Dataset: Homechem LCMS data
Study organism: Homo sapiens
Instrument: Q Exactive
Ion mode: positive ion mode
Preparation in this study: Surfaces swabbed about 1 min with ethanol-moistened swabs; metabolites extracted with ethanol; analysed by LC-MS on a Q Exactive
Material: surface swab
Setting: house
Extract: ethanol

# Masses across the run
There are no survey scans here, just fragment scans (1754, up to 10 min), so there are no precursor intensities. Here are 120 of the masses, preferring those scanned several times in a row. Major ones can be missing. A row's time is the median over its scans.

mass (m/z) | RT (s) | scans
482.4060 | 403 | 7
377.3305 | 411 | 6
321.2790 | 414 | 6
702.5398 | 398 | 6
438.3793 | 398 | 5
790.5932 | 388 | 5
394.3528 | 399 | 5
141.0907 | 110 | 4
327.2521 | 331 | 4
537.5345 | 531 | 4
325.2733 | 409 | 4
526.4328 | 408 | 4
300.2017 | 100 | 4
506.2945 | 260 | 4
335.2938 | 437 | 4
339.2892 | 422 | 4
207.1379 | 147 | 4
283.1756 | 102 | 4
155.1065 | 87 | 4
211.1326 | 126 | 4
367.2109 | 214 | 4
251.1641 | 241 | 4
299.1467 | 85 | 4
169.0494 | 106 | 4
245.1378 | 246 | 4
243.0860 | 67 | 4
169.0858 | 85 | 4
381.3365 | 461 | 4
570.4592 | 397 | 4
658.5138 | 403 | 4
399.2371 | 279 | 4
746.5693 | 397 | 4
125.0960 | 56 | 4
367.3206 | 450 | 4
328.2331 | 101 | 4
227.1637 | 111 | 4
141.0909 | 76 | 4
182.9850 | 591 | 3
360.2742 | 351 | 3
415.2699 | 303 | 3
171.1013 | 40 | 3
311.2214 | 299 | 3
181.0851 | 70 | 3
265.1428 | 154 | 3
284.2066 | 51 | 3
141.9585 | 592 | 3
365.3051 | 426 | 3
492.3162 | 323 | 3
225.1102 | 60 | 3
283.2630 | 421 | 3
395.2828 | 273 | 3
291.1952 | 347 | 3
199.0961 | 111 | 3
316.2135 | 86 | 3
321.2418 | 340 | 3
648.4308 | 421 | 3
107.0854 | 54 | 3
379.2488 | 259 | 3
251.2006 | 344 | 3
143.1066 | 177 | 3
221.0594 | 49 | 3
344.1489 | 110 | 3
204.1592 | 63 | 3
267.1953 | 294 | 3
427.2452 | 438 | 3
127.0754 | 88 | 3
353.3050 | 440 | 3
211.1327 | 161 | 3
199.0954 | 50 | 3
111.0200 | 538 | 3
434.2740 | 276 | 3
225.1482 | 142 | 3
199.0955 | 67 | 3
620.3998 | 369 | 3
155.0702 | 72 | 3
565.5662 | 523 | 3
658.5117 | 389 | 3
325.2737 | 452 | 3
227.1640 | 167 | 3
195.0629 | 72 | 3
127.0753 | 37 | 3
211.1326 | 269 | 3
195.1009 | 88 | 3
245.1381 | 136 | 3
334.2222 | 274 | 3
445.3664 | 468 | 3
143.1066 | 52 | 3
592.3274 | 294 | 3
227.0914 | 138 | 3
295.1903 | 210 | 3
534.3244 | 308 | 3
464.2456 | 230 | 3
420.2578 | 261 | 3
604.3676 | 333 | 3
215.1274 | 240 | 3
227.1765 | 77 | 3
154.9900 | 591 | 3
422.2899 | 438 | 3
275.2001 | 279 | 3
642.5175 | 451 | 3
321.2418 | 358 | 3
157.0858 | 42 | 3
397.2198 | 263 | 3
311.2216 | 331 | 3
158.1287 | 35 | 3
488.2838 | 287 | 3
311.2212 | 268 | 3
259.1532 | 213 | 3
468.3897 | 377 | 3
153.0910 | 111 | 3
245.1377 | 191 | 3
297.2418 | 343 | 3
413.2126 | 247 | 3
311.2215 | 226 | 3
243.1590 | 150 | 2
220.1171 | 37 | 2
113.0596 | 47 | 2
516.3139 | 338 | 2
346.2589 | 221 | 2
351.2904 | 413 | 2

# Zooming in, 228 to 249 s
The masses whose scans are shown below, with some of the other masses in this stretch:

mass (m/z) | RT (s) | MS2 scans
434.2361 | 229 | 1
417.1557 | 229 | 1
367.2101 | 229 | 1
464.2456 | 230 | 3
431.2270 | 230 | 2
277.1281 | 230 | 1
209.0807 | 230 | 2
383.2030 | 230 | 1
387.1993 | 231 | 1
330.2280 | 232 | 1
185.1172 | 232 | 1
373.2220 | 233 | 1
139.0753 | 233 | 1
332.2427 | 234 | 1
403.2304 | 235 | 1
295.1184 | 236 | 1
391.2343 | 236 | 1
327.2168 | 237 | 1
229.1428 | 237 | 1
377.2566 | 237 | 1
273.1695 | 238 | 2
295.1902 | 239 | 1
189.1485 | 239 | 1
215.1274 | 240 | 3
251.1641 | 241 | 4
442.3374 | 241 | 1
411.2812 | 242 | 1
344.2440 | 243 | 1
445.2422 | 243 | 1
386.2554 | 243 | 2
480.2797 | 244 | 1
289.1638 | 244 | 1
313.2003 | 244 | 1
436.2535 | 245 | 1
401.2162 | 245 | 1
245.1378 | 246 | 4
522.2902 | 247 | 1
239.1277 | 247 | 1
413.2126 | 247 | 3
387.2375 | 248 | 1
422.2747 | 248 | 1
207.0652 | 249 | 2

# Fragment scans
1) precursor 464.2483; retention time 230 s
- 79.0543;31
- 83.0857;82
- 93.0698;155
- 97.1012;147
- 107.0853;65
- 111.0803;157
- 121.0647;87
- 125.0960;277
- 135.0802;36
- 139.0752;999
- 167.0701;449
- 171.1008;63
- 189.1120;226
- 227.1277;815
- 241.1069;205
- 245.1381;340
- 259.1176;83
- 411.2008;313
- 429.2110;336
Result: Best ion formula, uncertain: C21H38NO10+.
Fragment ions:
- m/z 83.0857 C6H11+
- m/z 93.0698 C7H9+
- m/z 97.1012 C7H13+
- m/z 107.0853 C8H11+
- m/z 111.0803 C7H11O+
- m/z 121.0647 C8H9O+
- m/z 139.0752 C8H11O2+
- m/z 167.0701 C9H11O3+
- m/z 171.1008 C9H15O3+
- m/z 189.1120 C9H17O4+
- m/z 227.1277 C12H19O4+
- m/z 241.1069 C12H17O5+
- m/z 245.1381 C12H21O5+
- m/z 259.1176 C12H19O6+
- m/z 411.2008 C21H31O8+
- m/z 429.2110 C21H33O9+

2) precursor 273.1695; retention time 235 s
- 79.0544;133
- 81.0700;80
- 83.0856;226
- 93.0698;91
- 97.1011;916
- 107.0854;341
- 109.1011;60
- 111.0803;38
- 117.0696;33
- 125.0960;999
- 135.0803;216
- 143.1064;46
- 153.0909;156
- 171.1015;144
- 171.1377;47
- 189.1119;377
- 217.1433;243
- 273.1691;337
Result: C14H25O5+; most likely C14H24O5 as [M+H]+. No structure assigned.
Fragment ions:
- m/z 79.0544 C6H7+
- m/z 81.0700 C6H9+
- m/z 83.0856 C6H11+
- m/z 93.0698 C7H9+
- m/z 97.1011 C7H13+
- m/z 107.0854 C8H11+
- m/z 109.1011 C8H13+
- m/z 143.1064 C8H15O2+
- m/z 153.0909 C9H13O2+
- m/z 171.1015 C9H15O3+
- m/z 171.1377 C10H19O2+
- m/z 189.1119 C9H17O4+
- m/z 217.1433 C11H21O4+
- m/z 273.1691 C14H25O5+ (precursor)

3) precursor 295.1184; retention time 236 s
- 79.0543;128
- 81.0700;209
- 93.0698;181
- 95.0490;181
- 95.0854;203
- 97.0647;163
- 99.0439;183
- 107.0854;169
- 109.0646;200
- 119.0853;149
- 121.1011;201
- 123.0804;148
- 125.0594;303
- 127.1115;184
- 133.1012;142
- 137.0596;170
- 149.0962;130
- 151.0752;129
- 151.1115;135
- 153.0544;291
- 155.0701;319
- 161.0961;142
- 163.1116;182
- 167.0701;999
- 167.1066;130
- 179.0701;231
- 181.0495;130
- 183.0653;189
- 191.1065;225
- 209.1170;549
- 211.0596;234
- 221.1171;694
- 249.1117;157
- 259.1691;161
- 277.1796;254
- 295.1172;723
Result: Best ion formula, uncertain: C15H19O6+.
Candidates for C15H18O6 [M+H]+, with the chance of each:
- Tutin, C=C(C)C1C2OC(=O)C1C1(O)C3OC3C3(CO3)C1(C)C2O 0.12
- Corianin, C=C(C)C1C2OC(=O)C1C1(O)C3OC3C3(O)COC2C31C 0.04
- something else 0.84
Fragment ions:
- m/z 79.0543 C6H7+
- m/z 81.0700 C6H9+
- m/z 93.0698 C7H9+
- m/z 95.0490 C6H7O+
- m/z 95.0854 C7H11+
- m/z 97.0647 C6H9O+
- m/z 99.0439 C5H7O2+
- m/z 107.0854 C8H11+
- m/z 109.0646 C7H9O+
- m/z 119.0853 C9H11+
- m/z 125.0594 C7H9O2+
- m/z 127.1115 C8H15O+
- m/z 137.0596 C8H9O2+
- m/z 149.0962 C10H13O+
- m/z 151.0752 C9H11O2+
- m/z 151.1115 C10H15O+
- m/z 153.0544 C8H9O3+
- m/z 155.0701 C8H11O3+
- m/z 161.0961 C11H13O+
- m/z 163.1116 C11H15O+
- m/z 167.0701 C9H11O3+
- m/z 167.1066 C10H15O2+
- m/z 179.0701 C10H11O3+
- m/z 181.0495 C9H9O4+
- m/z 183.0653 C9H11O4+
- m/z 191.1065 C12H15O2+
- m/z 209.1170 C12H17O3+
- m/z 211.0596 C10H11O5+
- m/z 221.1171 C13H17O3+
- m/z 249.1117 C14H17O4+
- m/z 295.1172 C15H19O6+ (precursor)

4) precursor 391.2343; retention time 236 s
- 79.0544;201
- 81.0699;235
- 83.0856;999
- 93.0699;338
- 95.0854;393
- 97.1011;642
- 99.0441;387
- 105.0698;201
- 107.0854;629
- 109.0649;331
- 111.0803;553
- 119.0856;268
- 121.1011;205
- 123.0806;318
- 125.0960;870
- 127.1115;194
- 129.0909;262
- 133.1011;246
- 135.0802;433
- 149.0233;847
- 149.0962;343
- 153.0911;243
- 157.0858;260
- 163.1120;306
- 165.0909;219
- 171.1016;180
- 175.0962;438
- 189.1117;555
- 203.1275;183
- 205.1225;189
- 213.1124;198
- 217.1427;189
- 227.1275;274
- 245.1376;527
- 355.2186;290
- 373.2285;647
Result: Best ion formula, uncertain: C19H35O8+.
Fragment ions:
- m/z 79.0544 C6H7+
- m/z 81.0699 C6H9+
- m/z 83.0856 C6H11+
- m/z 93.0699 C7H9+
- m/z 95.0854 C7H11+
- m/z 97.1011 C7H13+
- m/z 99.0441 C5H7O2+
- m/z 105.0698 C8H9+
- m/z 107.0854 C8H11+
- m/z 109.0649 C7H9O+
- m/z 111.0803 C7H11O+
- m/z 119.0856 C9H11+
- m/z 127.1115 C8H15O+
- m/z 129.0909 C7H13O2+
- m/z 149.0233 C8H5O3+
- m/z 149.0962 C10H13O+
- m/z 153.0911 C9H13O2+
- m/z 157.0858 C8H13O3+
- m/z 163.1120 C11H15O+
- m/z 165.0909 C10H13O2+
- m/z 171.1016 C9H15O3+
- m/z 175.0962 C8H15O4+
- m/z 189.1117 C9H17O4+
- m/z 203.1275 C10H19O4+
- m/z 205.1225 C13H17O2+
- m/z 213.1124 C11H17O4+
- m/z 217.1427 C11H21O4+
- m/z 227.1275 C12H19O4+
- m/z 245.1376 C12H21O5+

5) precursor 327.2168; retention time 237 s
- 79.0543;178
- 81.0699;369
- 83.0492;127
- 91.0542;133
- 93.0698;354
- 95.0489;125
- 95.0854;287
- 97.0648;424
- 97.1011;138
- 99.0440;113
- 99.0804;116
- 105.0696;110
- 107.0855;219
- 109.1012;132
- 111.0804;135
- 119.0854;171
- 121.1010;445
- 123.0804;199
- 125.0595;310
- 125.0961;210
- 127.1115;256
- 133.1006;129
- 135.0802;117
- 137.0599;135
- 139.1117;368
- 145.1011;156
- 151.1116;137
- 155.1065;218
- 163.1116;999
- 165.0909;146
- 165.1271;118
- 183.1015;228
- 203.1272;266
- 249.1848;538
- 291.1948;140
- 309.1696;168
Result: C18H31O5+; most likely C18H30O5 as [M+H]+. No structure assigned.
Fragment ions:
- m/z 79.0543 C6H7+
- m/z 81.0699 C6H9+
- m/z 83.0492 C5H7O+
- m/z 91.0542 C7H7+
- m/z 93.0698 C7H9+
- m/z 95.0489 C6H7O+
- m/z 95.0854 C7H11+
- m/z 97.0648 C6H9O+
- m/z 97.1011 C7H13+
- m/z 99.0440 C5H7O2+
- m/z 99.0804 C6H11O+
- m/z 105.0696 C8H9+
- m/z 107.0855 C8H11+
- m/z 109.1012 C8H13+
- m/z 111.0804 C7H11O+
- m/z 119.0854 C9H11+
- m/z 125.0595 C7H9O2+
- m/z 127.1115 C8H15O+
- m/z 137.0599 C8H9O2+
- m/z 139.1117 C9H15O+
- m/z 145.1011 C11H13+
- m/z 151.1116 C10H15O+
- m/z 155.1065 C9H15O2+
- m/z 163.1116 C11H15O+
- m/z 165.0909 C10H13O2+
- m/z 165.1271 C11H17O+
- m/z 183.1015 C10H15O3+
- m/z 203.1272 C10H19O4+
- m/z 249.1848 C16H25O2+
- m/z 291.1948 C18H27O3+

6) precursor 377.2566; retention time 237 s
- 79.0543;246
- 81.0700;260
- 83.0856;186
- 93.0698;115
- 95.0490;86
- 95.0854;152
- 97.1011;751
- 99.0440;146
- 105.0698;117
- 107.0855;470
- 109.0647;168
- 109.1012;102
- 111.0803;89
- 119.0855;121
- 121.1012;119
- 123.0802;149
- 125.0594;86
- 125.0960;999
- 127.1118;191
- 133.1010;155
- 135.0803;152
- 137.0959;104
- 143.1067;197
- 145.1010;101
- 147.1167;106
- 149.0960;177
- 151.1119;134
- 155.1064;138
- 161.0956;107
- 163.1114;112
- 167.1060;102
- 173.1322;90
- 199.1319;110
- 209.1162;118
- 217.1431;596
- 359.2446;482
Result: Small ions: 173.1322 C13H17+, 151.1119 C10H15O+, 149.0960 C10H13O+, 147.1167 C11H15+, 145.1010 C11H13+, 143.1067 C8H15O2+, 127.1118 C8H15O+, 119.0855 C9H11+, 109.1012 C8H13+, 109.0647 C7H9O+, 107.0855 C8H11+, 105.0698 C8H9+, 99.0440 C5H7O2+, 97.1011 C7H13+, 95.0854 C7H11+, 95.0490 C6H7O+, 93.0698 C7H9+, 83.0856 C6H11+, 81.0700 C6H9+, 79.0543 C6H7+. Candidate ion formulas, none certain: C18H38N2O4P+ 0.14. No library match.

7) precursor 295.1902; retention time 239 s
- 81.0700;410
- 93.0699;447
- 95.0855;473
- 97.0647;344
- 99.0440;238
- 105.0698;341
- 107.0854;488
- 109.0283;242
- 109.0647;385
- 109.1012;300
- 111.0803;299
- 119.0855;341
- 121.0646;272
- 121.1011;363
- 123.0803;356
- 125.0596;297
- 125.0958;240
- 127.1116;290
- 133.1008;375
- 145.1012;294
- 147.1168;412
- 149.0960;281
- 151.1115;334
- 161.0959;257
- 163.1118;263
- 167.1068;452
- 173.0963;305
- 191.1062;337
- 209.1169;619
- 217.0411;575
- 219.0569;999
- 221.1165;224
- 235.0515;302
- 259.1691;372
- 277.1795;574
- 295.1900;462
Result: Composition C17H27O4+; not identified further.
Fragment ions:
- m/z 81.0700 C6H9+
- m/z 93.0699 C7H9+
- m/z 95.0855 C7H11+
- m/z 97.0647 C6H9O+
- m/z 99.0440 C5H7O2+
- m/z 105.0698 C8H9+
- m/z 107.0854 C8H11+
- m/z 109.0283 C6H5O2+
- m/z 109.0647 C7H9O+
- m/z 109.1012 C8H13+
- m/z 111.0803 C7H11O+
- m/z 119.0855 C9H11+
- m/z 121.0646 C8H9O+
- m/z 125.0596 C7H9O2+
- m/z 127.1116 C8H15O+
- m/z 145.1012 C11H13+
- m/z 147.1168 C11H15+
- m/z 149.0960 C10H13O+
- m/z 151.1115 C10H15O+
- m/z 161.0959 C11H13O+
- m/z 163.1118 C11H15O+
- m/z 167.1068 C10H15O2+
- m/z 191.1062 C12H15O2+
- m/z 209.1169 C12H17O3+
- m/z 221.1165 C13H17O3+
- m/z 259.1691 C17H23O2+
- m/z 277.1795 C17H25O3+
- m/z 295.1900 C17H27O4+ (precursor)

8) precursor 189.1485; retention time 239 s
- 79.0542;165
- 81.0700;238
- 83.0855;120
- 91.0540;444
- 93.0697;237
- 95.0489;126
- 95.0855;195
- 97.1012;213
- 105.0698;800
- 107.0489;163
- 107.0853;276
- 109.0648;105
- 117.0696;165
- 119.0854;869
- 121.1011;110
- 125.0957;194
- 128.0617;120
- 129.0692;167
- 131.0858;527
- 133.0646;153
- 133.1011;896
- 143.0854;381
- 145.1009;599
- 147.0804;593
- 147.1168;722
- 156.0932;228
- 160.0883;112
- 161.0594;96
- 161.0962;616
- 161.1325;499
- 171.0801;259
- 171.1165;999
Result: C10H21O3+; most likely C10H20O3 as [M+H]+. No structure assigned.

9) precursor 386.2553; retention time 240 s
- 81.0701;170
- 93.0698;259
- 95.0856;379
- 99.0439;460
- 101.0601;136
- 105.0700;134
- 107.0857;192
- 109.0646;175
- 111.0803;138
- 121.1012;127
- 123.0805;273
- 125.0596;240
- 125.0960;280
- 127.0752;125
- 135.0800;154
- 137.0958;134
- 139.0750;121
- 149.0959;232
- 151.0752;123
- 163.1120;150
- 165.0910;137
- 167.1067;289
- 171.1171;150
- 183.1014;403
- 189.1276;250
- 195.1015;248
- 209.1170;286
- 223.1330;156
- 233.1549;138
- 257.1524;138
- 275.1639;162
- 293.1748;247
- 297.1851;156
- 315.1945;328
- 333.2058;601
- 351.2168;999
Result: Best ion formula, uncertain: C20H36NO6+.
Fragment ions:
- m/z 81.0701 C6H9+
- m/z 93.0698 C7H9+
- m/z 95.0856 C7H11+
- m/z 99.0439 C5H7O2+
- m/z 101.0601 C5H9O2+
- m/z 105.0700 C8H9+
- m/z 107.0857 C8H11+
- m/z 109.0646 C7H9O+
- m/z 111.0803 C7H11O+
- m/z 125.0596 C7H9O2+
- m/z 127.0752 C7H11O2+
- m/z 137.0958 C9H13O+
- m/z 139.0750 C8H11O2+
- m/z 149.0959 C10H13O+
- m/z 151.0752 C9H11O2+
- m/z 163.1120 C11H15O+
- m/z 165.0910 C10H13O2+
- m/z 167.1067 C10H15O2+
- m/z 171.1171 C13H15+
- m/z 183.1014 C10H15O3+
- m/z 189.1276 C13H17O+
- m/z 195.1015 C11H15O3+
- m/z 209.1170 C12H17O3+
- m/z 223.1330 C13H19O3+
- m/z 257.1524 C17H21O2+
- m/z 275.1639 C17H23O3+
- m/z 293.1748 C17H25O4+
- m/z 297.1851 C20H25O2+
- m/z 315.1945 C20H27O3+
- m/z 333.2058 C20H29O4+
- m/z 351.2168 C20H31O5+

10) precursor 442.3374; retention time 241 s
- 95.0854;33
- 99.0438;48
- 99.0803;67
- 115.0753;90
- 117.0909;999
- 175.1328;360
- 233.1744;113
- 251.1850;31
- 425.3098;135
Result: Likely PPG (7), CC(O)COC(C)COC(C)COC(C)COC(C)COC(C)COC(C)CO (C21H44O8, [M+NH4]+). Likely class: Organooxygen compounds.
Candidates for C21H44O8 [M+NH4]+, with the chance of each:
- PPG (7), CC(O)COC(C)COC(C)COC(C)COC(C)COC(C)COC(C)CO 0.74
- CC(O)COCC(C)OCC(C)OCC(C)OCC(C)OCC(C)OCC(C)O 0.04
- something else 0.22
Fragment ions:
- m/z 99.0438 C5H7O2+
- m/z 99.0803 C6H11O+
- m/z 115.0753 C6H11O2+
- m/z 117.0909 C6H13O2+
- m/z 175.1328 C9H19O3+
- m/z 233.1744 C12H25O4+
- m/z 425.3098 C21H45O8+

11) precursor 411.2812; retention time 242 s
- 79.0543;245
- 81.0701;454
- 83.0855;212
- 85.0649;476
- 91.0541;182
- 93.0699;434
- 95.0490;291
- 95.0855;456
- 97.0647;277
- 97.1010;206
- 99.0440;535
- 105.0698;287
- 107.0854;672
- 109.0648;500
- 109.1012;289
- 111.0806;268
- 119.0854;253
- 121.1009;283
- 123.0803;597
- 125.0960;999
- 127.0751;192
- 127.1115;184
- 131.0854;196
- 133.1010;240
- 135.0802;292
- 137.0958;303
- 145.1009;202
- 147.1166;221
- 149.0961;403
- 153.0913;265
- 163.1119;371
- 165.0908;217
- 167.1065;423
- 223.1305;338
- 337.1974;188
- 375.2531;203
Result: Small ions: 163.1119 C11H15O+, 149.0961 C10H13O+, 147.1166 C11H15+, 145.1009 C11H13+, 131.0854 C10H11+, 119.0854 C9H11+, 111.0806 C7H11O+, 109.1012 C8H13+, 109.0648 C7H9O+, 107.0854 C8H11+, 105.0698 C8H9+, 99.0440 C5H7O2+, 97.1010 C7H13+, 97.0647 C6H9O+, 95.0855 C7H11+, 95.0490 C6H7O+, 93.0699 C7H9+, 91.0541 C7H7+, 85.0649 C5H9O+, 83.0855 C6H11+, 81.0701 C6H9+, 79.0543 C6H7+. Formula: undetermined. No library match.

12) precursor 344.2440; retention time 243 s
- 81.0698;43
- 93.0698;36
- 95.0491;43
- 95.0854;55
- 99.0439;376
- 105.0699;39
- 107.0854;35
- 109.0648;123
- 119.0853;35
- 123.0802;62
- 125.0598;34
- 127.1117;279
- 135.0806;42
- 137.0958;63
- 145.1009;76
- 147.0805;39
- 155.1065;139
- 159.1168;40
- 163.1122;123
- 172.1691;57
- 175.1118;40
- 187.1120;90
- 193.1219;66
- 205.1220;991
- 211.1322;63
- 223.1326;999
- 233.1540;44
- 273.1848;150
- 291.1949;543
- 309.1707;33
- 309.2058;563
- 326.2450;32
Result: Best ion formula, uncertain: C18H34NO5+.
Fragment ions:
- m/z 81.0698 C6H9+
- m/z 95.0491 C6H7O+
- m/z 95.0854 C7H11+
- m/z 99.0439 C5H7O2+
- m/z 109.0648 C7H9O+
- m/z 127.1117 C8H15O+
- m/z 137.0958 C9H13O+
- m/z 145.1009 C11H13+
- m/z 155.1065 C9H15O2+
- m/z 159.1168 C12H15+
- m/z 163.1122 C11H15O+
- m/z 172.1691 C10H22NO+
- m/z 187.1120 C13H15O+
- m/z 211.1322 C12H19O3+
- m/z 233.1540 C15H21O2+
- m/z 273.1848 C18H25O2+
- m/z 291.1949 C18H27O3+
- m/z 309.2058 C18H29O4+

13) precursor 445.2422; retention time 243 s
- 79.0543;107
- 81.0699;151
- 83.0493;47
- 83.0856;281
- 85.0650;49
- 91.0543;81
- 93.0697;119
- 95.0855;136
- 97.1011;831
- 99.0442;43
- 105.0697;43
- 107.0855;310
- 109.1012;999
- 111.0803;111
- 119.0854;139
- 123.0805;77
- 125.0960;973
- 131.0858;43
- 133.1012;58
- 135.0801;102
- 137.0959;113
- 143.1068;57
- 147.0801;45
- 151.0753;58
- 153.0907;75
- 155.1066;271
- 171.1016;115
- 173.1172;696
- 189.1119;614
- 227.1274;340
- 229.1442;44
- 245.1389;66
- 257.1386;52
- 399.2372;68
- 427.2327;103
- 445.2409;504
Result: C22H37O9+; most likely C22H36O9 as [M+H]+. No structure assigned.
Fragment ions:
- m/z 79.0543 C6H7+
- m/z 81.0699 C6H9+
- m/z 83.0493 C5H7O+
- m/z 83.0856 C6H11+
- m/z 85.0650 C5H9O+
- m/z 91.0543 C7H7+
- m/z 93.0697 C7H9+
- m/z 95.0855 C7H11+
- m/z 97.1011 C7H13+
- m/z 99.0442 C5H7O2+
- m/z 105.0697 C8H9+
- m/z 107.0855 C8H11+
- m/z 109.1012 C8H13+
- m/z 111.0803 C7H11O+
- m/z 119.0854 C9H11+
- m/z 131.0858 C10H11+
- m/z 137.0959 C9H13O+
- m/z 143.1068 C8H15O2+
- m/z 147.0801 C10H11O+
- m/z 151.0753 C9H11O2+
- m/z 153.0907 C9H13O2+
- m/z 155.1066 C9H15O2+
- m/z 171.1016 C9H15O3+
- m/z 173.1172 C9H17O3+
- m/z 189.1119 C9H17O4+
- m/z 227.1274 C12H19O4+
- m/z 229.1442 C12H21O4+
- m/z 245.1389 C12H21O5+
- m/z 257.1386 C13H21O5+
- m/z 399.2372 C21H35O7+
- m/z 427.2327 C22H35O8+
- m/z 445.2409 C22H37O9+ (precursor)

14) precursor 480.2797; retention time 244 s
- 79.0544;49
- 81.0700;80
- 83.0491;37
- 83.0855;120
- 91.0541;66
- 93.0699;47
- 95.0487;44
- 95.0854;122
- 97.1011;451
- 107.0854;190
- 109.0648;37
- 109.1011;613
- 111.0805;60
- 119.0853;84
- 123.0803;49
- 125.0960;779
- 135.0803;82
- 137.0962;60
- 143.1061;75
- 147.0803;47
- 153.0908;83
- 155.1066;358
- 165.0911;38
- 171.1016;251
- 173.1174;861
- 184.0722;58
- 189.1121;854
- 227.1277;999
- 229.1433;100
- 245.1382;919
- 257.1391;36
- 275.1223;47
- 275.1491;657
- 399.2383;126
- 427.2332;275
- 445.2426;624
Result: Best ion formula, uncertain: C22H42NO10+.
Fragment ions:
- m/z 79.0544 C6H7+
- m/z 81.0700 C6H9+
- m/z 83.0855 C6H11+
- m/z 91.0541 C7H7+
- m/z 93.0699 C7H9+
- m/z 95.0487 C6H7O+
- m/z 95.0854 C7H11+
- m/z 97.1011 C7H13+
- m/z 107.0854 C8H11+
- m/z 109.1011 C8H13+
- m/z 111.0805 C7H11O+
- m/z 119.0853 C9H11+
- m/z 137.0962 C9H13O+
- m/z 143.1061 C8H15O2+
- m/z 147.0803 C10H11O+
- m/z 153.0908 C9H13O2+
- m/z 155.1066 C9H15O2+
- m/z 171.1016 C9H15O3+
- m/z 173.1174 C9H17O3+
- m/z 189.1121 C9H17O4+
- m/z 227.1277 C12H19O4+
- m/z 229.1433 C12H21O4+
- m/z 245.1382 C12H21O5+
- m/z 275.1491 C13H23O6+
- m/z 399.2383 C21H35O7+
- m/z 427.2332 C22H35O8+
- m/z 445.2426 C22H37O9+

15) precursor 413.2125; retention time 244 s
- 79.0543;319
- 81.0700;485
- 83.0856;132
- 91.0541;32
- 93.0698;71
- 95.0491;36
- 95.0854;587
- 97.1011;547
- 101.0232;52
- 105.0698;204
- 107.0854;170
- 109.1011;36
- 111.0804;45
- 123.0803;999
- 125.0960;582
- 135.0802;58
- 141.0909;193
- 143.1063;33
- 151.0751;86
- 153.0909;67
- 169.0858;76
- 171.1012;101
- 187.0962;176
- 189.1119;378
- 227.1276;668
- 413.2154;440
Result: Best ion formula, uncertain: C19H34NaO8+.
Fragment ions:
- m/z 79.0543 C6H7+
- m/z 81.0700 C6H9+
- m/z 83.0856 C6H11+
- m/z 93.0698 C7H9+
- m/z 95.0854 C7H11+
- m/z 97.1011 C7H13+
- m/z 101.0232 C4H5O3+
- m/z 105.0698 C8H9+
- m/z 107.0854 C8H11+
- m/z 111.0804 C7H11O+
- m/z 141.0909 C8H13O2+
- m/z 151.0751 C9H11O2+
- m/z 153.0909 C9H13O2+
- m/z 169.0858 C9H13O3+
- m/z 171.1012 C9H15O3+
- m/z 187.0962 C9H15O4+
- m/z 189.1119 C9H17O4+
- m/z 227.1276 C12H19O4+
- m/z 413.2154 C19H34NaO8+ (precursor)

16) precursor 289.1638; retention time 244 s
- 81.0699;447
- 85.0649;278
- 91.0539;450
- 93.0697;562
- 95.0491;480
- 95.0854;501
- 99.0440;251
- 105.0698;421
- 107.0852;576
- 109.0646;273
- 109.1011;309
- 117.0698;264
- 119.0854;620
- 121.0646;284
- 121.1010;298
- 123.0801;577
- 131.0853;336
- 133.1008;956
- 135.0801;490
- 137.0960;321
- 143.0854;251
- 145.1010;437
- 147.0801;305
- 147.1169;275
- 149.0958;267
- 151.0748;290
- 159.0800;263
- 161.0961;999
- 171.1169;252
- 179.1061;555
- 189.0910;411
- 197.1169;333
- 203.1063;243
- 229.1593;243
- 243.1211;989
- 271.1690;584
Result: Precursor loses C2H6O to 243.1211, C6H12O6 to 109.1011. Small ions: 171.1169 C13H15+, 147.1169 C11H15+, 145.1010 C11H13+, 143.0854 C11H11+, 137.0960 C9H13O+, 131.0853 C10H11+, 121.0646 C8H9O+, 119.0854 C9H11+, 117.0698 C9H9+, 109.1011 C8H13+, 107.0852 C8H11+, 105.0698 C8H9+, 99.0440 C5H7O2+, 95.0854 C7H11+, 95.0491 C6H7O+, 93.0697 C7H9+, 85.0649 C5H9O+, 81.0699 C6H9+. Formula: undetermined. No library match.

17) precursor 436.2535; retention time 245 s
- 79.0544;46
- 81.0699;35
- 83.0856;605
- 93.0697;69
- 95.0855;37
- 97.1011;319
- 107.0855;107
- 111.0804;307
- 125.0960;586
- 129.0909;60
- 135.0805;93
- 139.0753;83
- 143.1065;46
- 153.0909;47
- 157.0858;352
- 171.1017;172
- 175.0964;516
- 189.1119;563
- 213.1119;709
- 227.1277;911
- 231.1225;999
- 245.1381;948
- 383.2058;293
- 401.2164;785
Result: Best ion formula, uncertain: C20H38NO9+.
Fragment ions:
- m/z 79.0544 C6H7+
- m/z 83.0856 C6H11+
- m/z 93.0697 C7H9+
- m/z 97.1011 C7H13+
- m/z 107.0855 C8H11+
- m/z 111.0804 C7H11O+
- m/z 129.0909 C7H13O2+
- m/z 139.0753 C8H11O2+
- m/z 143.1065 C8H15O2+
- m/z 153.0909 C9H13O2+
- m/z 157.0858 C8H13O3+
- m/z 171.1017 C9H15O3+
- m/z 175.0964 C8H15O4+
- m/z 189.1119 C9H17O4+
- m/z 213.1119 C11H17O4+
- m/z 227.1277 C12H19O4+
- m/z 231.1225 C11H19O5+
- m/z 245.1381 C12H21O5+
- m/z 383.2058 C20H31O7+
- m/z 401.2164 C20H33O8+

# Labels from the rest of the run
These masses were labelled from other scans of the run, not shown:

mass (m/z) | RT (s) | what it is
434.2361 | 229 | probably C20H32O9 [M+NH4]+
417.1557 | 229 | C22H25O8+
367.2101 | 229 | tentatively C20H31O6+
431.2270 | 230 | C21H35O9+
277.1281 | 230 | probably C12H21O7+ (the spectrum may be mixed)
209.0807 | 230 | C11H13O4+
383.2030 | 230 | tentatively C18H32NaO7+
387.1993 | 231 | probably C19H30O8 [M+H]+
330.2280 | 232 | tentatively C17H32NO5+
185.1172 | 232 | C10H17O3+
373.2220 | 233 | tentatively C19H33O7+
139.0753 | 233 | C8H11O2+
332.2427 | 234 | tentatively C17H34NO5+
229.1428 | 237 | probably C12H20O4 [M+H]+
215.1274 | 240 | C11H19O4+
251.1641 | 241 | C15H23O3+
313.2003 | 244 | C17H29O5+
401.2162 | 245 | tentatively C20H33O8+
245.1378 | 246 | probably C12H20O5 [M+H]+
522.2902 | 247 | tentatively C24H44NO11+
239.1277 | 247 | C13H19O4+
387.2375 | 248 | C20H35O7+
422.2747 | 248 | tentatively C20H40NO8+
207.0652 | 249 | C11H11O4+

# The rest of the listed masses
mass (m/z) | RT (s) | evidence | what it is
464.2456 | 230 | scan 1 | tentatively C21H38NO10+
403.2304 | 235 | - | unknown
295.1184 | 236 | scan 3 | tentatively C15H19O6+
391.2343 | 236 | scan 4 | tentatively C19H35O8+
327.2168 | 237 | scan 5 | probably C18H30O5 [M+H]+
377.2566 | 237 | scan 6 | unknown
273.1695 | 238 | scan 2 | probably C14H24O5 [M+H]+
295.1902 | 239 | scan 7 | C17H27O4+
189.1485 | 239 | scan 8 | probably C10H20O3 [M+H]+
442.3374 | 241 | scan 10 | likely PPG (7), C21H44O8 [M+NH4]+, usually a lab contaminant
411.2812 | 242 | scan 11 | unknown
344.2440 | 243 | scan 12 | tentatively C18H34NO5+
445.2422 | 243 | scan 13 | probably C22H36O9 [M+H]+
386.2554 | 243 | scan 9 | tentatively C20H36NO6+
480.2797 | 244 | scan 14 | tentatively C22H42NO10+
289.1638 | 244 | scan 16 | unknown
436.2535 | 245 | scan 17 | tentatively C20H38NO9+
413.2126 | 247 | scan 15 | tentatively C19H34NaO8+